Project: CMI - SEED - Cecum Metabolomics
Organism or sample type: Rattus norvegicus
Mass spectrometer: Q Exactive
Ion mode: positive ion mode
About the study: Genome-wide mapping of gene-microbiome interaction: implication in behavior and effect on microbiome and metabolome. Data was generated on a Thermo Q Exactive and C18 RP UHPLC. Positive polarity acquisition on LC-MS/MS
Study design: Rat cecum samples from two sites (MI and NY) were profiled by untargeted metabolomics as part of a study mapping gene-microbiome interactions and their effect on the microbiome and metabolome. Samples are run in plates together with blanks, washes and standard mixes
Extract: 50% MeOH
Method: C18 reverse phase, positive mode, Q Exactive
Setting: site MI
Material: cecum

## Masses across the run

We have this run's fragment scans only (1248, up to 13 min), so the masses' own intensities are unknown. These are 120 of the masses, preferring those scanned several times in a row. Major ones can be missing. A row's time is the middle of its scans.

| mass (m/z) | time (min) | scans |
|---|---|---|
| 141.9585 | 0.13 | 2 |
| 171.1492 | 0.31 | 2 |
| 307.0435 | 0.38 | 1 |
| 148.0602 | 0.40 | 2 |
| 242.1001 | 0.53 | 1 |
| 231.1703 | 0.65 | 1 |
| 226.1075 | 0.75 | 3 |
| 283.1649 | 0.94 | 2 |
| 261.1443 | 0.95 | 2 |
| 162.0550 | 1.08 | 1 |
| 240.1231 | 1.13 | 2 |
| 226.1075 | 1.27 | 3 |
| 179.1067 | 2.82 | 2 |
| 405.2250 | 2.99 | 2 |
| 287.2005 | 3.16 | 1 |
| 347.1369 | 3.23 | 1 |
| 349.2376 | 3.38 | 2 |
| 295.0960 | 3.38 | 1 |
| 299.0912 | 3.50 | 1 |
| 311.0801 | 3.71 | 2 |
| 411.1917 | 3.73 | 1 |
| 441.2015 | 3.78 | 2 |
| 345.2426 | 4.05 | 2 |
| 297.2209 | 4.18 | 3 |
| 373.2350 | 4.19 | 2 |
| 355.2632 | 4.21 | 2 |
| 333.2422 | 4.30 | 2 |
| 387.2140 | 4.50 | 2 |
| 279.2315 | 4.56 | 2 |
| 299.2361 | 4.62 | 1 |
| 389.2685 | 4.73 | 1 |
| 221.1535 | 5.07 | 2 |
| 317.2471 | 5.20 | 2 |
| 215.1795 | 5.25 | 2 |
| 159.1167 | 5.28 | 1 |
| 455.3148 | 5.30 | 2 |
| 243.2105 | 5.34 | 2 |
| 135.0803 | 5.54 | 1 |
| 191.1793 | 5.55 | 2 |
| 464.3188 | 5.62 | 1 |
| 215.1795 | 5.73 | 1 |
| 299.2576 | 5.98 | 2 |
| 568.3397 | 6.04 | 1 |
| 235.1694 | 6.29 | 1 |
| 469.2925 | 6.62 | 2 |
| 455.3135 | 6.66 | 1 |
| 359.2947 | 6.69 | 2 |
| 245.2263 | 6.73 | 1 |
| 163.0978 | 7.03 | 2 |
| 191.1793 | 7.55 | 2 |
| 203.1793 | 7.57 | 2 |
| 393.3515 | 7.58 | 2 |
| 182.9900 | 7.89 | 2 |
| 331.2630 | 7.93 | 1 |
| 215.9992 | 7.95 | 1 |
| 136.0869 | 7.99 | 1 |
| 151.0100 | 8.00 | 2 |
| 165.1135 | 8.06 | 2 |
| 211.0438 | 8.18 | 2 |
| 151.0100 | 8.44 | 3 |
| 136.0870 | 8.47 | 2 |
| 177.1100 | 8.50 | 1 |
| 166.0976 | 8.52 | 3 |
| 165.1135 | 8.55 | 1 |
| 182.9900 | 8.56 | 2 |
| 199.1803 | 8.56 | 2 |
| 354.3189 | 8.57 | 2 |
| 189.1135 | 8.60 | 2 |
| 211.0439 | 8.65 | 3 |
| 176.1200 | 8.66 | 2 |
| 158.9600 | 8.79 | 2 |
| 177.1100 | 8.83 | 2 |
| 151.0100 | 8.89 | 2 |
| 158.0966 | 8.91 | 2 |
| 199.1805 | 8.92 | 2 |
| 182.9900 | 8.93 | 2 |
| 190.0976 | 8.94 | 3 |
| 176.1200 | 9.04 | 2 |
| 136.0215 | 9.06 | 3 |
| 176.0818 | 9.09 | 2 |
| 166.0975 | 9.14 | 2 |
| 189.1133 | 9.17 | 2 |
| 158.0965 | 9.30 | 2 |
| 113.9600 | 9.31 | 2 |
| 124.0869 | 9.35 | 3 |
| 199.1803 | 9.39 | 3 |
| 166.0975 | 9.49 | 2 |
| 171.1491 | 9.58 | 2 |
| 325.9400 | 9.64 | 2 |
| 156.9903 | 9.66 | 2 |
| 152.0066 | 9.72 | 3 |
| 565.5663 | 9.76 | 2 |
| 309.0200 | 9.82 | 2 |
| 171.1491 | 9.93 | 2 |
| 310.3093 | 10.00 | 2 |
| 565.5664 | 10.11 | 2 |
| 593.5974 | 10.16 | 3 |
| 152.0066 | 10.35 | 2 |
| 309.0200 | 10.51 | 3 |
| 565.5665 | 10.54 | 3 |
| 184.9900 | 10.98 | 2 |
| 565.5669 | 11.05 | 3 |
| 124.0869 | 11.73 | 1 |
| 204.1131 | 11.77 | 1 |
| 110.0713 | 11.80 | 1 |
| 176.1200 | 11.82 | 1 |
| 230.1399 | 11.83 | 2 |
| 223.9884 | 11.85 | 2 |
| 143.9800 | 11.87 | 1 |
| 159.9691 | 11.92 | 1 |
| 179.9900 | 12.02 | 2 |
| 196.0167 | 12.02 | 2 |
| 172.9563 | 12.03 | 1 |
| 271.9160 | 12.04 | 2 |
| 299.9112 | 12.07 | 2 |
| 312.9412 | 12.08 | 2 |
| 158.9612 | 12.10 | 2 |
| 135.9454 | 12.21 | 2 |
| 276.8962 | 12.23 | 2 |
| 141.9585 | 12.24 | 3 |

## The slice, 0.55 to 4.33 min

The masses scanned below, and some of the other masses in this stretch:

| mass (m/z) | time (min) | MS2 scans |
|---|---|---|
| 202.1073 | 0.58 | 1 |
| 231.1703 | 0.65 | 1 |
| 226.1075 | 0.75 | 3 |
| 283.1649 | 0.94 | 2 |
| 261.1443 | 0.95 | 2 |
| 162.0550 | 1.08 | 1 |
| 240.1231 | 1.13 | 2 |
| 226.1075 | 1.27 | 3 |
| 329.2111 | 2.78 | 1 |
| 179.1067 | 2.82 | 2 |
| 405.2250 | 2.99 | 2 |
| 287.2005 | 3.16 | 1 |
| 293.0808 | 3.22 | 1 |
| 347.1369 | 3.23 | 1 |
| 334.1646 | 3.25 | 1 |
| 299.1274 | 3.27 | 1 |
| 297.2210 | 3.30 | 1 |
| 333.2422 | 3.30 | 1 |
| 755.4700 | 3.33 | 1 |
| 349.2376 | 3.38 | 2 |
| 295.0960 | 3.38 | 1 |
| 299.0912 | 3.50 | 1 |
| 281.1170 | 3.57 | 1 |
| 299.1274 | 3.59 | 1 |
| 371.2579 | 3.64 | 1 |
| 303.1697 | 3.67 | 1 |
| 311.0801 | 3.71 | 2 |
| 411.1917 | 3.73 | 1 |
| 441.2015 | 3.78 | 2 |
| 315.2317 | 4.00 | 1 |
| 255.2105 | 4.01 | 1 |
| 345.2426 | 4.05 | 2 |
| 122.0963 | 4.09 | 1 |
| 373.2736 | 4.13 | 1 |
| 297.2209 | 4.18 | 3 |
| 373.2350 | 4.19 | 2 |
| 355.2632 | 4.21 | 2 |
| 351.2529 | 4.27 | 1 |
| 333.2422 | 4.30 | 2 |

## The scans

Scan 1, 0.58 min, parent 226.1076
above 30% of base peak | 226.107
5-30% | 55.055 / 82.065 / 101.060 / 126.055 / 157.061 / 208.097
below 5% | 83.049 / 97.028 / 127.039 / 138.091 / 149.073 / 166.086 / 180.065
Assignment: The ion is C11H16NO4+. (p = 0.98).
Assigned peaks: 55.055 = C4H7+ (loss of C7H9NO4); 82.065 = C5H8N+ (loss of C6H8O4); 83.049 = C5H7O+ (loss of C6H9NO3); 97.028 = C5H5O2+ (loss of C6H11NO2); 101.060 = C5H9O2+ (loss of C6H7NO2); 126.055 = C6H8NO2+ (loss of C5H8O2); 127.039 = C6H7O3+ (loss of C5H9NO); 138.091 = C8H12NO+ (loss of C3H4O3); 166.086 = C9H12NO2+ (loss of C2H4O2); 180.065 = C9H10NO3+ (loss of C2H6O); 208.097 = C11H14NO3+ (loss of H2O); 226.107 = C11H16NO4+ precursor

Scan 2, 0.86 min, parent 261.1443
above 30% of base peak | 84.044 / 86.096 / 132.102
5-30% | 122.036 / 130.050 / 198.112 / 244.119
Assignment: [M+H]+, C11H20N2O5, CC(C)CC(N=C(O)CCC(N)C(=O)O)C(=O)O, gamma-Glutamylleucine [level 2] A positional isomer or stereoisomer could give the same spectrum.
Assigned peaks: 84.044 = C4H6NO+ (loss of C7H15NO4); 86.096 = C5H12N+ (loss of C6H9NO5); 130.050 = C5H8NO3+ (loss of C6H13NO2); 132.102 = C6H14NO2+ (loss of C5H7NO3); 198.112 = C10H16NO3+ (loss of CH5NO2); 244.119 = C11H18NO5+ (loss of NH3)

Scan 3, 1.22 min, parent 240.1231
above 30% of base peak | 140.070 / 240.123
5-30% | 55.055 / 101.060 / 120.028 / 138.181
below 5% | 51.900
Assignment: The ion is C12H18NO4+. (p = 0.99).
Ranked candidates for C12H17NO4 [M+H]+: CCc1c(O)c(=O)ccn1CCCCC(=O)O (in silico) (0.17); something else (0.83)
Assigned peaks: 55.055 = C4H7+ (loss of C8H11NO4); 101.060 = C5H9O2+ (loss of C7H9NO2); 140.070 = C7H10NO2+ (loss of C5H8O2); 240.123 = C12H18NO4+ precursor

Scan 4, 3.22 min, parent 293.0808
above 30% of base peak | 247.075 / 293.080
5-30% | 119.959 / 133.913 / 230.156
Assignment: The ion is C18H13O4+.

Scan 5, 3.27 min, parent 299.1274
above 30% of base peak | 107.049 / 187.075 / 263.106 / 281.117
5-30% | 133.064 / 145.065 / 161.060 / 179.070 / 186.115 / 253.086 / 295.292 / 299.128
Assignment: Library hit: Enterolactone; C18H18O4; [M+H]+; O=C1OCC(Cc2cccc(O)c2)C1Cc1cccc(O)c1.
Assigned peaks: 107.049 = C7H7O+ (*Cc1cccc(O)c1); 133.064 = C9H9O+ (loss of C9H10O3); 145.065 = C10H9O+ (loss of C8H10O3); 161.060 = C10H9O2+ (loss of C8H10O2); 179.070 = C10H11O3+ (loss of C8H8O); 187.075 = C12H11O2+ (loss of C6H8O2); 263.106 = C18H15O2+ (loss of 2 H2O); 281.117 = C18H17O3+ (loss of H2O); 299.128 = C18H19O4+ precursor

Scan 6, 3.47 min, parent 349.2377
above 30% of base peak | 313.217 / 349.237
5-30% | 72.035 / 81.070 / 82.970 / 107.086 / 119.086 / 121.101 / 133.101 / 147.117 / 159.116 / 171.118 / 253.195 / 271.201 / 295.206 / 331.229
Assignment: Ion C21H33O4+, likely [M+H]+ of C21H32O4; structure open. (p = 0.88). Likely class: Steroids and steroid derivatives.
Ranked candidates for C21H32O4 [M+H]+: Alfadolone, CC12CC(=O)C3C(CCC4CC(O)CCC43C)C1CCC2C(=O)CO (0.44); CC(=O)C1(O)CCC2C3CCC4CC(O)CCC4(C)C3C(=O)CC21C (0.21); CC(=O)C1CCC2C3CCC4CC(O)C(O)CC4(C)C3C(=O)CC12C (0.07); 3b,15b,17a-Trihydroxy-pregnenone, CC(=O)C1(O)CC(O)C2C3CC=C4CC(O)CCC4(C)C3CCC21C (0.04); CC12CCC(O)CC1CCC1C2CCC2(C)C1CC1OC12C(=O)CO (0.04); something else (0.20)
Assigned peaks: 81.070 = C6H9+; 107.086 = C8H11+; 119.086 = C9H11+; 121.101 = C9H13+; 133.101 = C10H13+; 147.117 = C11H15+; 159.116 = C12H15+ (loss of C9H18O4); 253.195 = C19H25+; 295.206 = C21H27O+ (loss of 3 H2O); 313.217 = C21H29O2+ (loss of 2 H2O); 349.237 = C21H33O4+ precursor

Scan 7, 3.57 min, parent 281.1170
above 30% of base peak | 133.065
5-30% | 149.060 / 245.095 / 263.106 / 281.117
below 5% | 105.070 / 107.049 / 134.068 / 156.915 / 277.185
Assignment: The ion is C18H17O3+. (p = 0.98).
Assigned peaks: 133.065 = C9H9O+ (loss of C9H8O2); 149.060 = C9H9O2+ (loss of C9H8O); 245.095 = C18H13O+ (loss of 2 H2O); 263.106 = C18H15O2+ (loss of H2O); 281.117 = C18H17O3+ precursor

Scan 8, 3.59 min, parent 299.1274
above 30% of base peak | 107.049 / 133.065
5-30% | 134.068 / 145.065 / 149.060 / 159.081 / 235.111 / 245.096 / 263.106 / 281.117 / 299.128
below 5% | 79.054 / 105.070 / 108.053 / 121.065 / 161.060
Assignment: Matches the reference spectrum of Enterolactone. Formula C18H18O4, ion [M+H]+, structure O=C1OCC(Cc2cccc(O)c2)C1Cc1cccc(O)c1.
Assigned peaks: 79.054 = C6H7+; 105.070 = C8H9+ (loss of C10H10O4); 107.049 = C7H7O+ (*Cc1cccc(O)c1); 121.065 = C8H9O+ (loss of C10H10O3); 133.065 = C9H9O+ (loss of C9H10O3); 145.065 = C10H9O+ (loss of C8H10O3); 149.060 = C9H9O2+ (loss of C9H10O2); 159.081 = C11H11O+ (loss of C7H8O3); 161.060 = C10H9O2+ (loss of C8H10O2); 235.111 = C17H15O+ (loss of CH2O2 + H2O); 245.096 = C18H13O+ (loss of 3 H2O); 263.106 = C18H15O2+ (loss of 2 H2O); 281.117 = C18H17O3+ (loss of H2O); 299.128 = C18H19O4+ precursor

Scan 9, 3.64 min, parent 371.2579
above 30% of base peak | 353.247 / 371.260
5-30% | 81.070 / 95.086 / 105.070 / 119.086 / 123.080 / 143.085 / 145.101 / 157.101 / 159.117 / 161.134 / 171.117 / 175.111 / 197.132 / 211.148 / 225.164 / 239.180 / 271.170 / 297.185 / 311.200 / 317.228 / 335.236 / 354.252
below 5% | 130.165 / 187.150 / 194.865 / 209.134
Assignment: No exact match. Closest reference: 12-Ketolithocholic acid, CC(CCC(=O)O)C1CCC2C3CCC4CC(O)CCC4(C)C3CC(=O)C12C ([M+H-H2O]+ 373.2737), shifted by -2.0157 (-H2). (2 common, 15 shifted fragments) Ion formula C24H35O3+. The formula is firmer than the structure.
Assigned peaks: 81.070 = C6H9+; 95.086 = C7H11+; 105.070 = C8H9+; 119.086 = C9H11+; 123.080 = C8H11O+; 143.085 = C11H11+; 145.101 = C11H13+; 157.101 = C12H13+; 159.117 = C12H15+; 171.117 = C13H15+; 197.132 = C15H17+ (loss of C9H18O3); 211.148 = C16H19+ (loss of C8H16O3); 225.164 = C17H21+ (loss of C7H14O3); 239.180 = C18H23+ (loss of C6H12O3); 271.170 = C18H23O2+ (loss of C6H12O); 335.236 = C24H31O+ (loss of 2 H2O); 353.247 = C24H33O2+ (loss of H2O); 371.260 = C24H35O3+ precursor

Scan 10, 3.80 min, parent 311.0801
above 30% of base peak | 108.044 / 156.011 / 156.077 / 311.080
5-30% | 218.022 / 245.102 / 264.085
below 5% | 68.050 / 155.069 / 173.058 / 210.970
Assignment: Sulfadimethoxine, C12H14N4O4S, [M+H]+, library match (level 2). SMILES COc1cc(NS(=O)(=O)c2ccc(N)cc2)nc(OC)n1.
Assigned peaks: 108.044 = C6H6NO+; 156.011 = C6H6NO2S+ (*S(=O)(=O)c1ccc(N)cc1); 156.077 = C6H10N3O2+ (*Nc1cc(OC)nc(OC)n1); 218.022 = C6H8N3O4S+ (*S(=O)(=O)Nc1cc(OC)nc(OC)n1); 245.102 = C12H13N4O2+ (loss of H2O2S); 311.080 = C12H15N4O4S+ precursor

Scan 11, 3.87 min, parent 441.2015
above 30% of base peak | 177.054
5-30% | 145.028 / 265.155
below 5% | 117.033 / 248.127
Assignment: Tentative: Diferuloyl putrescine (C24H28N2O6, [M+H]+), COc1cc(C=CC(=O)NCCCCNC(=O)C=Cc2ccc(O)c(OC)c2)ccc1O, or a close isomer.
Assigned peaks: 117.033 = C8H5O+; 145.028 = C9H5O2+; 177.054 = C10H9O3+; 248.127 = C14H18NO3+ (loss of C10H11NO3); 265.155 = C14H21N2O3+ (loss of C10H8O3)

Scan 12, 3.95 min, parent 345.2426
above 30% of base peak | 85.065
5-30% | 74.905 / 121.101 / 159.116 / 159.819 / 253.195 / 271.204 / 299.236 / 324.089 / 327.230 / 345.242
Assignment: The ion is C22H33O3+. (p = 1.00).
Assigned peaks: 85.065 = C5H9O+; 121.101 = C9H13+; 159.116 = C12H15+ (loss of C10H18O3); 253.195 = C19H25+ (loss of C3H8O3); 345.242 = C22H33O3+ precursor

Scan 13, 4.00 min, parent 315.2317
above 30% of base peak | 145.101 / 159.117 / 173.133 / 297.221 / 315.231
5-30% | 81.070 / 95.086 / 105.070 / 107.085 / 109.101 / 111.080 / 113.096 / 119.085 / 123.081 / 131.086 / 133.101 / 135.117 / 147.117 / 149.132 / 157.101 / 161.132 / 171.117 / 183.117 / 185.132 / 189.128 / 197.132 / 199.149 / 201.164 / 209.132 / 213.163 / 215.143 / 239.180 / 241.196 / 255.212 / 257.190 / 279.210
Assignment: The ion is C21H31O2+. (p = 1.00).
Ranked candidates for C21H30O2 [M+H]+: CC(=O)C1CCC2=C3CC=C4CC(O)CCC4(C)C3CCC21C (0.24); something else (0.76)
Assigned peaks: 81.070 = C6H9+; 95.086 = C7H11+; 105.070 = C8H9+; 107.085 = C8H11+; 109.101 = C8H13+; 111.080 = C7H11O+; 113.096 = C7H13O+; 119.085 = C9H11+ (loss of C12H20O2); 123.081 = C8H11O+ (loss of C13H20O); 131.086 = C10H11+ (loss of C11H20O2); 133.101 = C10H13+ (loss of C11H18O2); 135.117 = C10H15+ (loss of C11H16O2); 145.101 = C11H13+ (loss of C10H18O2); 147.117 = C11H15+ (loss of C10H16O2); 149.132 = C11H17+ (loss of C10H14O2); 157.101 = C12H13+ (loss of C9H18O2); 159.117 = C12H15+ (loss of C9H16O2); 161.132 = C12H17+ (loss of C9H14O2); 171.117 = C13H15+ (loss of C8H16O2); 173.133 = C13H17+ (loss of C8H14O2); 183.117 = C14H15+ (loss of C7H16O2); 185.132 = C14H17+ (loss of C7H14O2); 189.128 = C13H17O+ (loss of C8H14O); 197.132 = C15H17+ (loss of C6H14O2); 199.149 = C15H19+ (loss of C6H12O2); 201.164 = C15H21+ (loss of C6H10O2); 213.163 = C16H21+ (loss of C5H10O2); 215.143 = C15H19O+ (loss of C6H12O); 239.180 = C18H23+ (loss of C3H8O2); 241.196 = C18H25+ (loss of C3H6O2); 257.190 = C18H25O+ (loss of C3H6O); 279.210 = C21H27+ (loss of 2 H2O); 297.221 = C21H29O+ (loss of H2O); 315.231 = C21H31O2+ precursor

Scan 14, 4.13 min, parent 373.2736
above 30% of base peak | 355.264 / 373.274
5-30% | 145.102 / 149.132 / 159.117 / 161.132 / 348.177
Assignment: The ion is C24H37O3+. (p = 1.00).
Assigned peaks: 145.102 = C11H13+; 149.132 = C11H17+; 159.117 = C12H15+; 161.132 = C12H17+; 355.264 = C24H35O2+ (loss of H2O); 373.274 = C24H37O3+ precursor

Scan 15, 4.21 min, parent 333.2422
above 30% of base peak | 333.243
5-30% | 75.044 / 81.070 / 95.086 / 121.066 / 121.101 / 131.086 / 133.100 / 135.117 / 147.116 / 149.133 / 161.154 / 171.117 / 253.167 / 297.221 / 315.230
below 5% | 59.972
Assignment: The ion is C21H33O3+. (p = 0.95).
Assigned peaks: 75.044 = C3H7O2+; 81.070 = C6H9+; 95.086 = C7H11+; 121.101 = C9H13+; 131.086 = C10H11+; 133.100 = C10H13+; 135.117 = C10H15+ (loss of C11H18O3); 147.116 = C11H15+ (loss of C10H18O3); 149.133 = C11H17+ (loss of C10H16O3); 161.154 = C9H21O2+ (loss of C12H12O); 171.117 = C13H15+ (loss of C8H18O3); 297.221 = C21H29O+ (loss of 2 H2O); 333.243 = C21H33O3+ precursor

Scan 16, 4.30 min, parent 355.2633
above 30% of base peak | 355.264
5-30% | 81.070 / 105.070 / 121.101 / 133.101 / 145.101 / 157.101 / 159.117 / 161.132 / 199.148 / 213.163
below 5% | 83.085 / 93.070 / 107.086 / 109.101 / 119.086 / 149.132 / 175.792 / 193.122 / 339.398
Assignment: The ion is C24H35O2+. (p = 1.00).
Assigned peaks: 81.070 = C6H9+; 83.085 = C6H11+; 93.070 = C7H9+; 105.070 = C8H9+; 107.086 = C8H11+; 109.101 = C8H13+; 119.086 = C9H11+; 121.101 = C9H13+; 133.101 = C10H13+; 145.101 = C11H13+; 149.132 = C11H17+; 157.101 = C12H13+ (loss of C12H22O2); 159.117 = C12H15+ (loss of C12H20O2); 161.132 = C12H17+ (loss of C12H18O2); 193.122 = C12H17O2+ (loss of C12H18); 199.148 = C15H19+ (loss of C9H16O2); 213.163 = C16H21+ (loss of C8H14O2); 355.264 = C24H35O2+ precursor

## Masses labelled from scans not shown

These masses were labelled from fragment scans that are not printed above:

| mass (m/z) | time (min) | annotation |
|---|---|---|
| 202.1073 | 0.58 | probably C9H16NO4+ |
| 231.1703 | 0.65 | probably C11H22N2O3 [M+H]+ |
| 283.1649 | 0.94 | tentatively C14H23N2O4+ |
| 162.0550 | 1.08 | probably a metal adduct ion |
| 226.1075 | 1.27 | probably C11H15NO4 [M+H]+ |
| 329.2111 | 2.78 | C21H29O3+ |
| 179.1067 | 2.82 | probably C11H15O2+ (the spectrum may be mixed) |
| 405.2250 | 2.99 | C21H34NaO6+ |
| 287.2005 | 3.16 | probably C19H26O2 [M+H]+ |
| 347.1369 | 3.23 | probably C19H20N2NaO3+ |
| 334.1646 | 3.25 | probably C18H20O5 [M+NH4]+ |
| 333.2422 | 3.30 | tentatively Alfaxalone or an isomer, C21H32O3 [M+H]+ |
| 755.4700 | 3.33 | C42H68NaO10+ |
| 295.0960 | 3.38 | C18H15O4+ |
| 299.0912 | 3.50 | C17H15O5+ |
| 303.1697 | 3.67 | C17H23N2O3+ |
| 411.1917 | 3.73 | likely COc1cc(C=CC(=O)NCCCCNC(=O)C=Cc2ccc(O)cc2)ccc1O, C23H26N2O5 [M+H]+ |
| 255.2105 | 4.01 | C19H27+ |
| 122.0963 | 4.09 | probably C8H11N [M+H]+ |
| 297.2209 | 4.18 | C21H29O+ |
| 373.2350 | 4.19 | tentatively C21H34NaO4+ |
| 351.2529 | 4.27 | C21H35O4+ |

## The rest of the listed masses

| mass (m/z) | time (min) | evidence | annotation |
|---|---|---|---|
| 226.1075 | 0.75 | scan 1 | C11H16NO4+ |
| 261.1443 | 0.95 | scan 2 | putatively gamma-Glutamylleucine or an isomer, C11H20N2O5 [M+H]+ |
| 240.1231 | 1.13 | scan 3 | C12H18NO4+ |
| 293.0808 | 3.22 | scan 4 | probably C18H13O4+ |
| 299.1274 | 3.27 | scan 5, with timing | putatively Enterolactone, C18H18O4 [M+H]+, though it may just be [M+H-H2O]+ of the molecule that gives 334.1646 (C18H20O5) |
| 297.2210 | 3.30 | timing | probably [M+H-2H2O]+ of the molecule that gives 333.2422 (tentatively Alfaxalone or an isomer) |
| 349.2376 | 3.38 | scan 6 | probably C21H32O4 [M+H]+ |
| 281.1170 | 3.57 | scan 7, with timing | probably [M+H-H2O]+ of the molecule that gives 299.1274 (putatively Enterolactone) |
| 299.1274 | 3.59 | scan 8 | putatively Enterolactone, C18H18O4 [M+H]+ |
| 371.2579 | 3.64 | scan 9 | C24H35O3+ |
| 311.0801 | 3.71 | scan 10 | putatively Sulfadimethoxine, C12H14N4O4S [M+H]+, often an added standard |
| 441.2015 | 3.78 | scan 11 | tentatively Diferuloyl putrescine or an isomer, C24H28N2O6 [M+H]+ |
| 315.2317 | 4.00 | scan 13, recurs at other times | C21H31O2+ (perhaps background, or a peak's tail) |
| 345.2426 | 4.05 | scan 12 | C22H33O3+ |
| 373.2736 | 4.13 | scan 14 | C24H37O3+ |
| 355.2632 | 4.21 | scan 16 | C24H35O2+ |
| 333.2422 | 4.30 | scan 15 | C21H33O3+ |

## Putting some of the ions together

- At 3.30 min, 2 masses probably come from one molecule, tentatively Alfaxalone or an isomer (C21H32O3): 333.2422 [M+H]+ and 297.2210 [M+H-2H2O]+.
- At 3.59 min, 2 masses probably come from one molecule, putatively Enterolactone (C18H18O4): 299.1274 [M+H]+ and 281.1170 [M+H-H2O]+.